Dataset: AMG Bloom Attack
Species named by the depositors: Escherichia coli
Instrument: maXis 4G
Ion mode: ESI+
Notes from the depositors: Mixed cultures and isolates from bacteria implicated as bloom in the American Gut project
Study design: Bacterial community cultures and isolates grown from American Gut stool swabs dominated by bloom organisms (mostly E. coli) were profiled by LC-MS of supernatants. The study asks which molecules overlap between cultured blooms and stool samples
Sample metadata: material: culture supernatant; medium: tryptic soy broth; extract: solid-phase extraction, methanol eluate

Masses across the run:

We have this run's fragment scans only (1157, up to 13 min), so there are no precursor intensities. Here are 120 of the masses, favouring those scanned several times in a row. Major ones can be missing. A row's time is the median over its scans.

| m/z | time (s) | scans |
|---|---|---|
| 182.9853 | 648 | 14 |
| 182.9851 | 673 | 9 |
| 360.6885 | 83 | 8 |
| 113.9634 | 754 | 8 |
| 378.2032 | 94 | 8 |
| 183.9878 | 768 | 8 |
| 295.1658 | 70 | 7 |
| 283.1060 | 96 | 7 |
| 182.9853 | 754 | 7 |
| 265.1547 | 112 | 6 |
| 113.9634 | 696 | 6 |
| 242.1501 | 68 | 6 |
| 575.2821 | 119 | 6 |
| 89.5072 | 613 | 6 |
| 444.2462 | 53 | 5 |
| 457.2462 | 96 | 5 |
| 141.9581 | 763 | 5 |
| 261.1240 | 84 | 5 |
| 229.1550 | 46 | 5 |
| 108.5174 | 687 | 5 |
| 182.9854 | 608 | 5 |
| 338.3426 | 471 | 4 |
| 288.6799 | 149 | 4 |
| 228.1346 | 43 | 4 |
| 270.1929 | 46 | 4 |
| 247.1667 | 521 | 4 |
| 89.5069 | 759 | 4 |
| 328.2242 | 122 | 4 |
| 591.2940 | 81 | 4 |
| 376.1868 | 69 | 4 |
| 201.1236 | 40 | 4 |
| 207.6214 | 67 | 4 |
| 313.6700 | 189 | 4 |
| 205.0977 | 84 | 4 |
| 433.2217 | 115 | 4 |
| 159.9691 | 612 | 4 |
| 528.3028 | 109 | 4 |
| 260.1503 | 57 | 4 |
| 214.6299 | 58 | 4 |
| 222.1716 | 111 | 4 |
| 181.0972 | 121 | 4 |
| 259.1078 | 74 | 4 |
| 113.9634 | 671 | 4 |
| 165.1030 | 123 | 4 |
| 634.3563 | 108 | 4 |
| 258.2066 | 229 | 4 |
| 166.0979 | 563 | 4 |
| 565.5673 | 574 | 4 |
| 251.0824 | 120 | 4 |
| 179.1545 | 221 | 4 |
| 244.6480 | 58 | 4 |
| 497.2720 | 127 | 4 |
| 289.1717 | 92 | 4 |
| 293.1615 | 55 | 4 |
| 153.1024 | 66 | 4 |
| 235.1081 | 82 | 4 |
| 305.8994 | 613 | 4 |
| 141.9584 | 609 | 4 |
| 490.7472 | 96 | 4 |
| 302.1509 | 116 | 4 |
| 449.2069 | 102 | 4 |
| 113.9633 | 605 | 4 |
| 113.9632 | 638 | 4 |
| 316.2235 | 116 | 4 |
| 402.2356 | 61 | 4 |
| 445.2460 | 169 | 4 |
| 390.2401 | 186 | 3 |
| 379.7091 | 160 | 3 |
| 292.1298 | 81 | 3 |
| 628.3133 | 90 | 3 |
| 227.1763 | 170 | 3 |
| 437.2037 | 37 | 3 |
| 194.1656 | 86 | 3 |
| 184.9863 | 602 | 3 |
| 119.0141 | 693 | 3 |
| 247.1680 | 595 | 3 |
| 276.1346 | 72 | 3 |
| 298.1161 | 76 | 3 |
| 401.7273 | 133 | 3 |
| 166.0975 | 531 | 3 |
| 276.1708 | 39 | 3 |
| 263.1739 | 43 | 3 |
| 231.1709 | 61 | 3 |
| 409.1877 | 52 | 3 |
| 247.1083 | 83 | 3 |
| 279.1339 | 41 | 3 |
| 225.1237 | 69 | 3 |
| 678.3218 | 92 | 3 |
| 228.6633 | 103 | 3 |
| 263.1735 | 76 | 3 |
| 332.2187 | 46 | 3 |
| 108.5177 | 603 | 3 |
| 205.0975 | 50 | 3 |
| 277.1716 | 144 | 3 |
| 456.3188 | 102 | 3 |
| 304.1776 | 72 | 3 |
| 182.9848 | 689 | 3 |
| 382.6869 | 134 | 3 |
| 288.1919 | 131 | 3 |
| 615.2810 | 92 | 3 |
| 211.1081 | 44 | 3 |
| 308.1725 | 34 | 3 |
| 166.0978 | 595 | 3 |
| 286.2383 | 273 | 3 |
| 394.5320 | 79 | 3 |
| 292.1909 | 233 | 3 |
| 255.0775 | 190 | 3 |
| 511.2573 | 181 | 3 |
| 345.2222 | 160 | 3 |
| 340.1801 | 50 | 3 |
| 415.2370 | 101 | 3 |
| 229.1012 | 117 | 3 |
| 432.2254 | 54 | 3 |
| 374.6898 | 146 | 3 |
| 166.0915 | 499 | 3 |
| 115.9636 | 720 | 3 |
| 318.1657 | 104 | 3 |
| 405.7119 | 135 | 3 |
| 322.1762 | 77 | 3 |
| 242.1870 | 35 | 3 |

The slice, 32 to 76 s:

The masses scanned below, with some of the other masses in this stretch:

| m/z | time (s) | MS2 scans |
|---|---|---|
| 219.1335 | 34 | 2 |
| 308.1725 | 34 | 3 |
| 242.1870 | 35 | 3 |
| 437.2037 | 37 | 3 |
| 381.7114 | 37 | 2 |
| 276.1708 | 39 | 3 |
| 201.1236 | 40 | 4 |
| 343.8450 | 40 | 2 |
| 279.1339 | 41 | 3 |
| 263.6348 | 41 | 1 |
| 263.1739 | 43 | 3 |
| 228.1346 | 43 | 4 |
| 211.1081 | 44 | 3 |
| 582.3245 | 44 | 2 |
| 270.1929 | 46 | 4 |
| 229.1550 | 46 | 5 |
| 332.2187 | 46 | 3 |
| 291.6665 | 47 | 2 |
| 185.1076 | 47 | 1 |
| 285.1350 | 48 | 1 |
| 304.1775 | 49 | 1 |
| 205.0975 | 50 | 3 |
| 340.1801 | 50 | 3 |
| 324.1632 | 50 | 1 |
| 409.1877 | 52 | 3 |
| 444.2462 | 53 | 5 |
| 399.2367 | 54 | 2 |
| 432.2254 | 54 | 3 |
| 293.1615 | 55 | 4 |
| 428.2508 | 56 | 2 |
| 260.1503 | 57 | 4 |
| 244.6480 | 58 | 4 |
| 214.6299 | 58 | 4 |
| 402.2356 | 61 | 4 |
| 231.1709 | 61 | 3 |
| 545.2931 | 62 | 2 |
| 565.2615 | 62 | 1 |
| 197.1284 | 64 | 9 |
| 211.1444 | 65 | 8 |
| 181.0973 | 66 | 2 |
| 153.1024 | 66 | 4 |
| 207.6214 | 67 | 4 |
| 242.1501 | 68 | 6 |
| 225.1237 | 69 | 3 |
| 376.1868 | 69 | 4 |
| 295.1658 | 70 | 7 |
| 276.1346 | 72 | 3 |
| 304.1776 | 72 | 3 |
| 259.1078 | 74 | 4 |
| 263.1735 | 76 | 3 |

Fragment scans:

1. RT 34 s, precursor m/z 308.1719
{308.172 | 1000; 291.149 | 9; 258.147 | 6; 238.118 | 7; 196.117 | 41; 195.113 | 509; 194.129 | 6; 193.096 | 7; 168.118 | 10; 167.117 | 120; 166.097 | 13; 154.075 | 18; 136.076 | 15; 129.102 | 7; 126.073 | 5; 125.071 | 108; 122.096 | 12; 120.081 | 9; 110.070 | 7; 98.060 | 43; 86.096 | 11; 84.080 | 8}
Ion C14H22N5O3+, likely [M+H]+ of C14H21N5O3; structure open.
Annotated peaks: 98.060 C5H8NO+; 125.071 C6H9N2O+; 167.117 C9H15N2O+; 195.113 C10H15N2O2+; 308.172 C14H22N5O3+ (precursor)

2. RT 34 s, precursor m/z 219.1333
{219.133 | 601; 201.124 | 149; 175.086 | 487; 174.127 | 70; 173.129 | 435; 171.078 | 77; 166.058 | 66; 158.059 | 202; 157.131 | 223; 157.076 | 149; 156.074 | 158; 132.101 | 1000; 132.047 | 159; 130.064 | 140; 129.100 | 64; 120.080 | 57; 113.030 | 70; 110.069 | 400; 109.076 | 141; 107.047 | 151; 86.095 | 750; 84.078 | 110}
Tentatively Serylleucine, CC(C)CC(NC(=O)C(N)CO)C(=O)O or a related isomer (C9H18N2O4, [M+H]+). Class: Carboxylic acids and derivatives.
Chance of each structure for C9H18N2O4 [M+H]+: 0.24 Serylleucine, CC(C)CC(NC(=O)C(N)CO)C(=O)O; 0.05 Ser-Ile, CCC(C)C(NC(=O)C(N)CO)C(=O)O; 0.71 not listed
Annotated peaks: 86.095 C5H12N+; 107.047 C7H7O+; 109.076 C6H9N2+; 120.080 C8H10N+; 130.064 C9H8N+; 132.101 C6H14NO2+ (loss of C3H5NO2); 171.078 C7H11N2O3+; 173.129 C8H17N2O2+ (loss of CH2O2); 201.124 C9H17N2O3+ (loss of H2O); 219.133 C9H19N2O4+ (precursor)

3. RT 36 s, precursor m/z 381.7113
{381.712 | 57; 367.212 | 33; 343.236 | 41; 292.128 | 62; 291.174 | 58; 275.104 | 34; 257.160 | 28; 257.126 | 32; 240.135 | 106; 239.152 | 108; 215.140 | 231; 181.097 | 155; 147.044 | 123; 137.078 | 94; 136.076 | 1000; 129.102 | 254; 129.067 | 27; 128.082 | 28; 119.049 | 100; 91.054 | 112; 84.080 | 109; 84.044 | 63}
Low-mass fragments fit 91.054 C7H7+, 84.080 C5H10N+.

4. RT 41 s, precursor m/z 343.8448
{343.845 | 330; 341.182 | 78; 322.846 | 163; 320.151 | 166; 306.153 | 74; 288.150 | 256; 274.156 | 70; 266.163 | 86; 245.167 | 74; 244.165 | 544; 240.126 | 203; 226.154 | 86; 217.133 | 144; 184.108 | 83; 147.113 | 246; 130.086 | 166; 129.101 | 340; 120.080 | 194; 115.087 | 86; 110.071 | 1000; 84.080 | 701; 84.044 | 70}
Low-mass fragments fit 115.087 C5H11N2O+, 84.080 C5H10N+. Possible markers: 84.080 (lysine or pipecolate immonium).

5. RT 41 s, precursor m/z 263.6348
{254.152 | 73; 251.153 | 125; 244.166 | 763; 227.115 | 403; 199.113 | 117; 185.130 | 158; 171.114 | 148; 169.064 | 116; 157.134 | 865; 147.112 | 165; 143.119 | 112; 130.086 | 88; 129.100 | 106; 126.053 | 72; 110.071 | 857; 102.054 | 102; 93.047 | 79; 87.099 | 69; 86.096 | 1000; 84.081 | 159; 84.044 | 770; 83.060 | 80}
Unassigned.

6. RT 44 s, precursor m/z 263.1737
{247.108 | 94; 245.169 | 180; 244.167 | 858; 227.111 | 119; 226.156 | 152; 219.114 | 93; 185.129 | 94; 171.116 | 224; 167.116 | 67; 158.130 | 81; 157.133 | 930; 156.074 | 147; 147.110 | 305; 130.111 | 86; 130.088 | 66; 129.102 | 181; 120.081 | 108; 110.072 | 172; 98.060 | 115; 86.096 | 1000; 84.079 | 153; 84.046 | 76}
Low-mass fragments fit 86.096 C5H12N+, 84.079 C5H10N+, 84.046 C4H6NO+. Possible markers: 86.096 (leucine or isoleucine immonium), 84.079 (lysine or pipecolate immonium).

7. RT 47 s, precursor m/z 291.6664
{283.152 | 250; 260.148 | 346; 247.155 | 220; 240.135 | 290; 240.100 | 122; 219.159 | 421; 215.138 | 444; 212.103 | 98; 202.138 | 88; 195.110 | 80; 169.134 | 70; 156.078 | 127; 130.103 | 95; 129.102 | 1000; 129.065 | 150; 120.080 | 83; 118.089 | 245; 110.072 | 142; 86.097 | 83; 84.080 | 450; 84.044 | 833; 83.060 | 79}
Low-mass fragments fit 86.097 C5H12N+, 84.080 C5H10N+. Possible markers: 84.080 (lysine or pipecolate immonium).

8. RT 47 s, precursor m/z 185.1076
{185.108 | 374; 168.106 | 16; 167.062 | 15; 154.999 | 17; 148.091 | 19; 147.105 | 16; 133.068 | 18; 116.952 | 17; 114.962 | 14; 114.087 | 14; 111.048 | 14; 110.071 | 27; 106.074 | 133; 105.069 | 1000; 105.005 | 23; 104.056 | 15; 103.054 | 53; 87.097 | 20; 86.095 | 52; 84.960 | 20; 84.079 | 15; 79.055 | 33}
Ion C12H13N2+, likely [M]+ of C12H13N2; structure open. This scan alone may not settle the call.
Chance of each structure for C12H13N2 [M]+: 0.43 1-[(3-methylphenyl)methyl]pyrazin-1-ium, Cc1cccc(C[n+]2ccncc2)c1; 0.10 1-[(4-methylphenyl)methyl]pyrazin-1-ium, Cc1ccc(C[n+]2ccncc2)cc1; 0.03 1-(2-phenylethyl)pyrazin-1-ium, c1ccc(CC[n+]2ccncc2)cc1; 0.44 not listed
Annotated peaks: 103.054 C8H7+ (loss of C4H6N2); 105.069 C8H9+ (loss of C4H4N2); 185.108 C12H13N2+ (precursor)

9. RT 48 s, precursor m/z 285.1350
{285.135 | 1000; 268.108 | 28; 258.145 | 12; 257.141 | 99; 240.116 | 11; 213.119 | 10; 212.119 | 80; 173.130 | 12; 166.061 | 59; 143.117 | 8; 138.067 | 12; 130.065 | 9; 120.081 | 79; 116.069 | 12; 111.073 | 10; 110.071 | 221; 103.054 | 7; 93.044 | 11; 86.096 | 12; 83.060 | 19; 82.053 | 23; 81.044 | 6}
[M+H]+ of C15H16N4O2; probably CYCLO(-HIS-PHE), O=C1NC(Cc2cnc[nH]2)C(=O)NC1Cc1ccccc1 or a near isomer. Class: Carboxylic acids and derivatives.
Annotated peaks: 83.060 C4H7N2+; 86.096 C5H12N+; 93.044 C5H5N2+; 110.071 C5H8N3+; 120.081 C8H10N+; 138.067 C6H8N3O+; 166.061 C7H8N3O2+; 257.141 C14H17N4O+ (loss of CO); 268.108 C15H14N3O2+ (loss of NH3); 285.135 C15H17N4O2+ (precursor)

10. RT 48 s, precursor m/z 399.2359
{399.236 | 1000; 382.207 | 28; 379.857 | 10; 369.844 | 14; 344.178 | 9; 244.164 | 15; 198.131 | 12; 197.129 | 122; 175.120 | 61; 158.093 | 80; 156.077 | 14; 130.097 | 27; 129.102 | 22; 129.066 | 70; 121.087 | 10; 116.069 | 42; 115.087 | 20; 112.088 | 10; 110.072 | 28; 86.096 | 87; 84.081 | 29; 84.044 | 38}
Ion C17H31N6O5+, likely [M+H]+ of C17H30N6O5; structure open. Class: Polypeptides.
Chance of each structure for C17H30N6O5 [M+H]+: 0.13 CC(C)CC(NC(=O)C1CCC(=O)N1)C(=O)NC(CCCN=C(N)N)C(=O)O; 0.08 Pyroglutamylisoleucylarginine, CCC(C)C(NC(=O)C1CCC(=O)N1)C(=O)NC(CCCN=C(N)N)C(=O)O; 0.79 not listed
Annotated peaks: 84.044 C4H6NO+; 84.081 C5H10N+; 86.096 C5H12N+; 110.072 C5H8N3+; 112.088 C5H10N3+; 115.087 C5H11N2O+; 116.069 C5H10NO2+; 121.087 C5H13O3+; 129.066 C5H9N2O2+; 129.102 C6H13N2O+; 130.097 C5H12N3O+; 156.077 C6H10N3O2+; 158.093 C6H12N3O2+; 197.129 C10H17N2O2+; 244.164 C11H22N3O3+; 382.207 C17H28N5O5+ (loss of NH3); 399.236 C17H31N6O5+ (precursor)

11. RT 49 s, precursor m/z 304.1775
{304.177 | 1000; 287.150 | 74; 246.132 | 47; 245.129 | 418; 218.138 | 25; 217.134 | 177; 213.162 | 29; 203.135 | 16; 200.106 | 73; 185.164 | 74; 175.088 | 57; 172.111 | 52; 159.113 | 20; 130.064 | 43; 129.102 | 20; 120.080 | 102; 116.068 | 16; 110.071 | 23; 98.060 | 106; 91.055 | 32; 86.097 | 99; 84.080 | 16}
[M+H]+ of C15H21N5O2; probably N=C(N)NCCCC1NC(=O)C(Cc2ccccc2)NC1=O or a near isomer. Class: Carboxylic acids and derivatives.
Annotated peaks: 86.097 C5H12N+; 91.055 C7H7+; 98.060 C5H8NO+; 110.071 C5H8N3+; 120.080 C8H10N+; 129.102 C6H13N2O+; 130.064 C9H8N+; 159.113 C7H15N2O2+; 172.111 C12H14N+; 175.088 C10H11N2O+; 200.106 C13H14NO+; 217.134 C13H17N2O+ (loss of C2H5N3O); 245.129 C14H17N2O2+ (loss of CH5N3); 287.150 C15H19N4O2+ (loss of NH3); 304.177 C15H22N5O2+ (precursor)

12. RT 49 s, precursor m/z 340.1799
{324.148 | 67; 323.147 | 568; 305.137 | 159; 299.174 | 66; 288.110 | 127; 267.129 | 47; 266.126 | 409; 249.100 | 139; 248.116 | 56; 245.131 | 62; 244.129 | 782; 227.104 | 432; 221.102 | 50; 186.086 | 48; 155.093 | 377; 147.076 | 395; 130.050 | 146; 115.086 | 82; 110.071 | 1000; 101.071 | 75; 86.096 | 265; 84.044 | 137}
Low-mass fragments fit 115.086 C5H11N2O+, 101.071 C4H9N2O+, 86.096 C5H12N+. Possible markers: 86.096 (leucine or isoleucine immonium).

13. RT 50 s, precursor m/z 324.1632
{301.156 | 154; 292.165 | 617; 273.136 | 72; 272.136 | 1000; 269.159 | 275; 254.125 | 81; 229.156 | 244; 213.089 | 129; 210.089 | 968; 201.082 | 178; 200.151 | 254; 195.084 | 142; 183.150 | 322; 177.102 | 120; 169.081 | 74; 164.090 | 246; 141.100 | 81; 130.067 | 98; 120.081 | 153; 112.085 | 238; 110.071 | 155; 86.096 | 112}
Low-mass fragments fit 86.096 C5H12N+.

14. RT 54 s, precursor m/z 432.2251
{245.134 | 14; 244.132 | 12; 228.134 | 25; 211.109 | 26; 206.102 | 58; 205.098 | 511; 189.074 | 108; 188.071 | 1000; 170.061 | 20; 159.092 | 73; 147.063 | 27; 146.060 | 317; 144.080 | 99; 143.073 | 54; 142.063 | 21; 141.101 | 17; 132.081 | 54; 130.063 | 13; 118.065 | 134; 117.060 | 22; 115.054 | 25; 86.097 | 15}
Tentatively CC(C)CC(NC(=O)C(N)CC(N)=O)C(=O)NC(Cc1c[nH]c2ccccc12)C(=O)O or a related isomer (C21H29N5O5, [M+H]+). Class: Polypeptides.
Chance of each structure for C21H29N5O5 [M+H]+: 0.23 CC(C)CC(NC(=O)C(N)CC(N)=O)C(=O)NC(Cc1c[nH]c2ccccc12)C(=O)O; 0.07 CCC(C)C(NC(=O)C(N)CC(N)=O)C(=O)NC(Cc1c[nH]c2ccccc12)C(=O)O; 0.70 not listed
Annotated peaks: 118.065 C8H8N+; 132.081 C9H10N+; 144.080 C10H10N+; 146.060 C9H8NO+; 159.092 C10H11N2+; 188.071 C11H10NO2+; 205.098 C11H13N2O2+

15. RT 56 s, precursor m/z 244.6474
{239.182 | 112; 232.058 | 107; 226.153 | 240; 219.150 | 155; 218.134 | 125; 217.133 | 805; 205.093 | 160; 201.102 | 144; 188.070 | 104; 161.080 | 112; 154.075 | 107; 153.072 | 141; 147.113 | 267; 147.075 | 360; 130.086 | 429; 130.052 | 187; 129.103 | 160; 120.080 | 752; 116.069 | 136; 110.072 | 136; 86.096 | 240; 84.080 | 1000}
Unassigned.

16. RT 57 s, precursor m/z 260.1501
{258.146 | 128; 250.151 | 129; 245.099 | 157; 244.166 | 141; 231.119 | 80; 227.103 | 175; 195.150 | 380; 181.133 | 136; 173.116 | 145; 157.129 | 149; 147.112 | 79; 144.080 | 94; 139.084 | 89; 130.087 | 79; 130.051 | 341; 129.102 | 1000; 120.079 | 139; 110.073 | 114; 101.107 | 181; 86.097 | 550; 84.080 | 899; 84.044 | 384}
Ion formula probably C12H22NO5+. This spectrum alone may not be enough to confirm it.

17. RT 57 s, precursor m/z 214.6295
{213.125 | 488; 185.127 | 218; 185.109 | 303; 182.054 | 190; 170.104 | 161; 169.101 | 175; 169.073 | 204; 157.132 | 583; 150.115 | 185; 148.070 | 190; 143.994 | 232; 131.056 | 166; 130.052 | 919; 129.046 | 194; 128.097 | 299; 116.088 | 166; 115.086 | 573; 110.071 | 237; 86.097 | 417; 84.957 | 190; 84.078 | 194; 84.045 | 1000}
No annotation.

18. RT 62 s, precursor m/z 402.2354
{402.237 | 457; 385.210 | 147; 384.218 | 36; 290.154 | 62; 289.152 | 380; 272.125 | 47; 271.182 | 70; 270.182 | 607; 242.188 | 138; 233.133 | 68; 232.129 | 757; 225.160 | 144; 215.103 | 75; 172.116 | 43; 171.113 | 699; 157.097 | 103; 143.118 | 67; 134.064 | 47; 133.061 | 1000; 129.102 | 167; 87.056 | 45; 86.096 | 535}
Ion C17H32N5O6+, likely [M+H]+ of C17H31N5O6; structure open.
Annotated peaks: 86.096 C5H12N+; 87.056 C3H7N2O+; 129.102 C6H13N2O+; 133.061 C4H9N2O3+; 143.118 C7H15N2O+; 157.097 C7H13N2O2+; 171.113 C8H15N2O2+; 215.103 C9H15N2O4+; 225.160 C12H21N2O2+; 232.129 C9H18N3O4+; 270.182 C13H24N3O3+; 385.210 C17H29N4O6+ (loss of NH3); 402.237 C17H32N5O6+ (precursor)

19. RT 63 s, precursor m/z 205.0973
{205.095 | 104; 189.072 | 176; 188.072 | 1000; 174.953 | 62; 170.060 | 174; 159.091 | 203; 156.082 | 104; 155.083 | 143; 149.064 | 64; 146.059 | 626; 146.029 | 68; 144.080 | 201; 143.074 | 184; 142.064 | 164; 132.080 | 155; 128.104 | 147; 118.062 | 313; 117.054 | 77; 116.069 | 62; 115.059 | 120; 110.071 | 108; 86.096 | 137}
[M+H]+ of C11H12N2O2, probably Tryptophan, NC(Cc1c[nH]c2ccccc12)C(=O)O. Class: Indoles and derivatives.
Chance of each structure for C11H12N2O2 [M+H]+: 0.88 Tryptophan, NC(Cc1c[nH]c2ccccc12)C(=O)O; 0.12 not listed
Annotated peaks: 116.069 C5H10NO2+ (loss of C6H3N); 132.080 C9H10N+ (piece *Cc1c[nH]c2ccccc12); 142.064 C10H8N+ (loss of CH5NO2); 144.080 C10H10N+ (loss of CH3NO2); 146.059 C9H8NO+ (loss of C2H5NO); 159.091 C10H11N2+ tryptophan immonium; 170.060 C11H8NO+ (loss of H2O + NH3); 188.072 C11H10NO2+ (loss of NH3); 205.095 C11H13N2O2+ (precursor)

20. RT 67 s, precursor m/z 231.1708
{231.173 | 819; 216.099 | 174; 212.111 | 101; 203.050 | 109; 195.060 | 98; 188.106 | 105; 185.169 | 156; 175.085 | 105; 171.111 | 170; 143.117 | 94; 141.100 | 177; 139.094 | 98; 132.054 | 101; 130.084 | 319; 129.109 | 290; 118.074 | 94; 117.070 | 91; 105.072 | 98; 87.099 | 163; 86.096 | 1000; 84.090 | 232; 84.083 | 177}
Low-mass fragments fit 86.096 C5H12N+. Possible markers: 86.096 (leucine or isoleucine immonium).

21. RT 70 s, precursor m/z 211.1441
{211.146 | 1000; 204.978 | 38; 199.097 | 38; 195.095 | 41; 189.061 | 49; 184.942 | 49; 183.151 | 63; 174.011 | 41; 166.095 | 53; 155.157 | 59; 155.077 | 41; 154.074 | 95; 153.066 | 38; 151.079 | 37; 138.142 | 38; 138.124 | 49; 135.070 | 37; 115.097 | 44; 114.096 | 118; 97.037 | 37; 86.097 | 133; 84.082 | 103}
Ion formula probably C11H19N2O2+.

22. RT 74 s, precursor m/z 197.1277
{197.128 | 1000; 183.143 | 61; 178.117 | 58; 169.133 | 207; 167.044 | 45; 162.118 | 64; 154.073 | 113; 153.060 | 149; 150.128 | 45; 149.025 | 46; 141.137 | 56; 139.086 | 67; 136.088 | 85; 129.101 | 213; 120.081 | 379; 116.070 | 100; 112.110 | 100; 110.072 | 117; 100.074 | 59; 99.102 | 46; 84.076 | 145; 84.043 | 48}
Ion formula probably C10H17N2O2+. This scan alone may not settle the call.
Annotated peaks: 84.043 C4H6NO+; 100.074 C5H10NO+ (loss of C5H7NO); 112.110 C7H14N+ (loss of C3H3NO2); 116.070 C5H10NO2+ (loss of C5H7N); 120.081 C8H10N+ (loss of C2H7NO2); 129.101 C6H13N2O+ (loss of C4H4O); 139.086 C7H11N2O+ (loss of C3H6O); 141.137 C8H17N2+ (loss of C2O2); 169.133 C9H17N2O+ (loss of CO); 197.128 C10H17N2O2+ (precursor)

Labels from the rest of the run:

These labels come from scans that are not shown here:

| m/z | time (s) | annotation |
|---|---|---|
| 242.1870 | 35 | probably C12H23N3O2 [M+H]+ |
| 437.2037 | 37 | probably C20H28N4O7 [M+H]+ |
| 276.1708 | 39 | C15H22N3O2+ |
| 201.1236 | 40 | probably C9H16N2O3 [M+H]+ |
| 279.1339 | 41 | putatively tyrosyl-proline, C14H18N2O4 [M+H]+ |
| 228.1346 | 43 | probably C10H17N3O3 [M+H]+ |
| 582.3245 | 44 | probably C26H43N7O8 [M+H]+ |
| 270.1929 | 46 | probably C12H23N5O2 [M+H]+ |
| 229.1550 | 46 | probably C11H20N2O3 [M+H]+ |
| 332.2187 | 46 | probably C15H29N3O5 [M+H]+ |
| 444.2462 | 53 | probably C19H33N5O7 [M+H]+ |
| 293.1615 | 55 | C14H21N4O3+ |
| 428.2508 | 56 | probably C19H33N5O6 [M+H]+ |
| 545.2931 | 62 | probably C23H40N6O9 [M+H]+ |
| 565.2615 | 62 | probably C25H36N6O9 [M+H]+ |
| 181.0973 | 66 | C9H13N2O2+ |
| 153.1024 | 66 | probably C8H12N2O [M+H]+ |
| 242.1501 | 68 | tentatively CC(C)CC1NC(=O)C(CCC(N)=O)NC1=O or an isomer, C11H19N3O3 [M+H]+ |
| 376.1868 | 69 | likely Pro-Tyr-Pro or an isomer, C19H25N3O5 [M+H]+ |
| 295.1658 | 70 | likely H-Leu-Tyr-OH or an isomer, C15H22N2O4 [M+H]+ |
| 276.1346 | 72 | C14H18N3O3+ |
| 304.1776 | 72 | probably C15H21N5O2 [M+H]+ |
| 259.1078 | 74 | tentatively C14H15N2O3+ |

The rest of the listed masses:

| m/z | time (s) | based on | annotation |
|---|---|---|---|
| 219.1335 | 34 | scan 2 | tentatively Serylleucine or an isomer, C9H18N2O4 [M+H]+ |
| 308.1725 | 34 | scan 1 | probably C14H21N5O3 [M+H]+ |
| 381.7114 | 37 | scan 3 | unknown |
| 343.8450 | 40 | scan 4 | unknown |
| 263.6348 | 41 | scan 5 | unknown |
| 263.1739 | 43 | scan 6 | unknown |
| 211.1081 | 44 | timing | probably [M+H-NH3]+ of the molecule that gives 228.1346 (C10H17N3O3) |
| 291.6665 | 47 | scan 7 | unknown |
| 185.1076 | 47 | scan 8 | probably C12H13N2 [M]+ |
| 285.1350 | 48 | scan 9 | likely CYCLO(-HIS-PHE) or an isomer, C15H16N4O2 [M+H]+ |
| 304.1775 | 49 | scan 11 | likely N=C(N)NCCCC1NC(=O)C(Cc2ccccc2)NC1=O or an isomer, C15H21N5O2 [M+H]+ |
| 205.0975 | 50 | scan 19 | likely Tryptophan, C11H12N2O2 [M+H]+ |
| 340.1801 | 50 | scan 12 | unknown |
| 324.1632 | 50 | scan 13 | unknown |
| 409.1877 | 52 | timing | probably [2M+H]+ of the molecule that gives 205.0975 (likely Tryptophan) |
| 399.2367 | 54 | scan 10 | probably C17H30N6O5 [M+H]+ |
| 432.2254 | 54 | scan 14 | tentatively CC(C)CC(NC(=O)C(N)CC(N)=O)C(=O)NC(Cc1c[nH]c2ccccc12)C(=O)O or an isomer, C21H29N5O5 [M+H]+ |
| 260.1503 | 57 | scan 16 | tentatively C12H22NO5+ |
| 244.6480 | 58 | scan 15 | unknown |
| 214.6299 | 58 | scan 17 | unknown |
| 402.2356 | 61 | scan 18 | probably C17H31N5O6 [M+H]+ |
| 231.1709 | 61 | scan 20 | unknown |
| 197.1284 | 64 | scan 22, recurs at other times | tentatively C10H17N2O2+ (perhaps background, or a peak's tail) |
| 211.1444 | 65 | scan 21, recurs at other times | tentatively C11H19N2O2+ (perhaps background, or a peak's tail) |
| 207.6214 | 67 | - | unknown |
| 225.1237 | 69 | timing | probably [M+H-NH3]+ of the molecule that gives 242.1501 (tentatively CC(C)CC1NC(=O)C(CCC(N)=O)NC1=O or an isomer) |
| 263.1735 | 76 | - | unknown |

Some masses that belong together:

- At 43 s, 2 masses probably come from one molecule, C10H17N3O3: 228.1346 [M+H]+ and 211.1081 [M+H-NH3]+.
- At 50 s, 2 masses probably come from one molecule, likely Tryptophan (C11H12N2O2): 205.0975 [M+H]+ and 409.1877 [2M+H]+.
- At 68 s, 2 masses probably come from one molecule, tentatively CC(C)CC1NC(=O)C(CCC(N)=O)NC1=O or an isomer (C11H19N3O3): 242.1501 [M+H]+ and 225.1237 [M+H-NH3]+.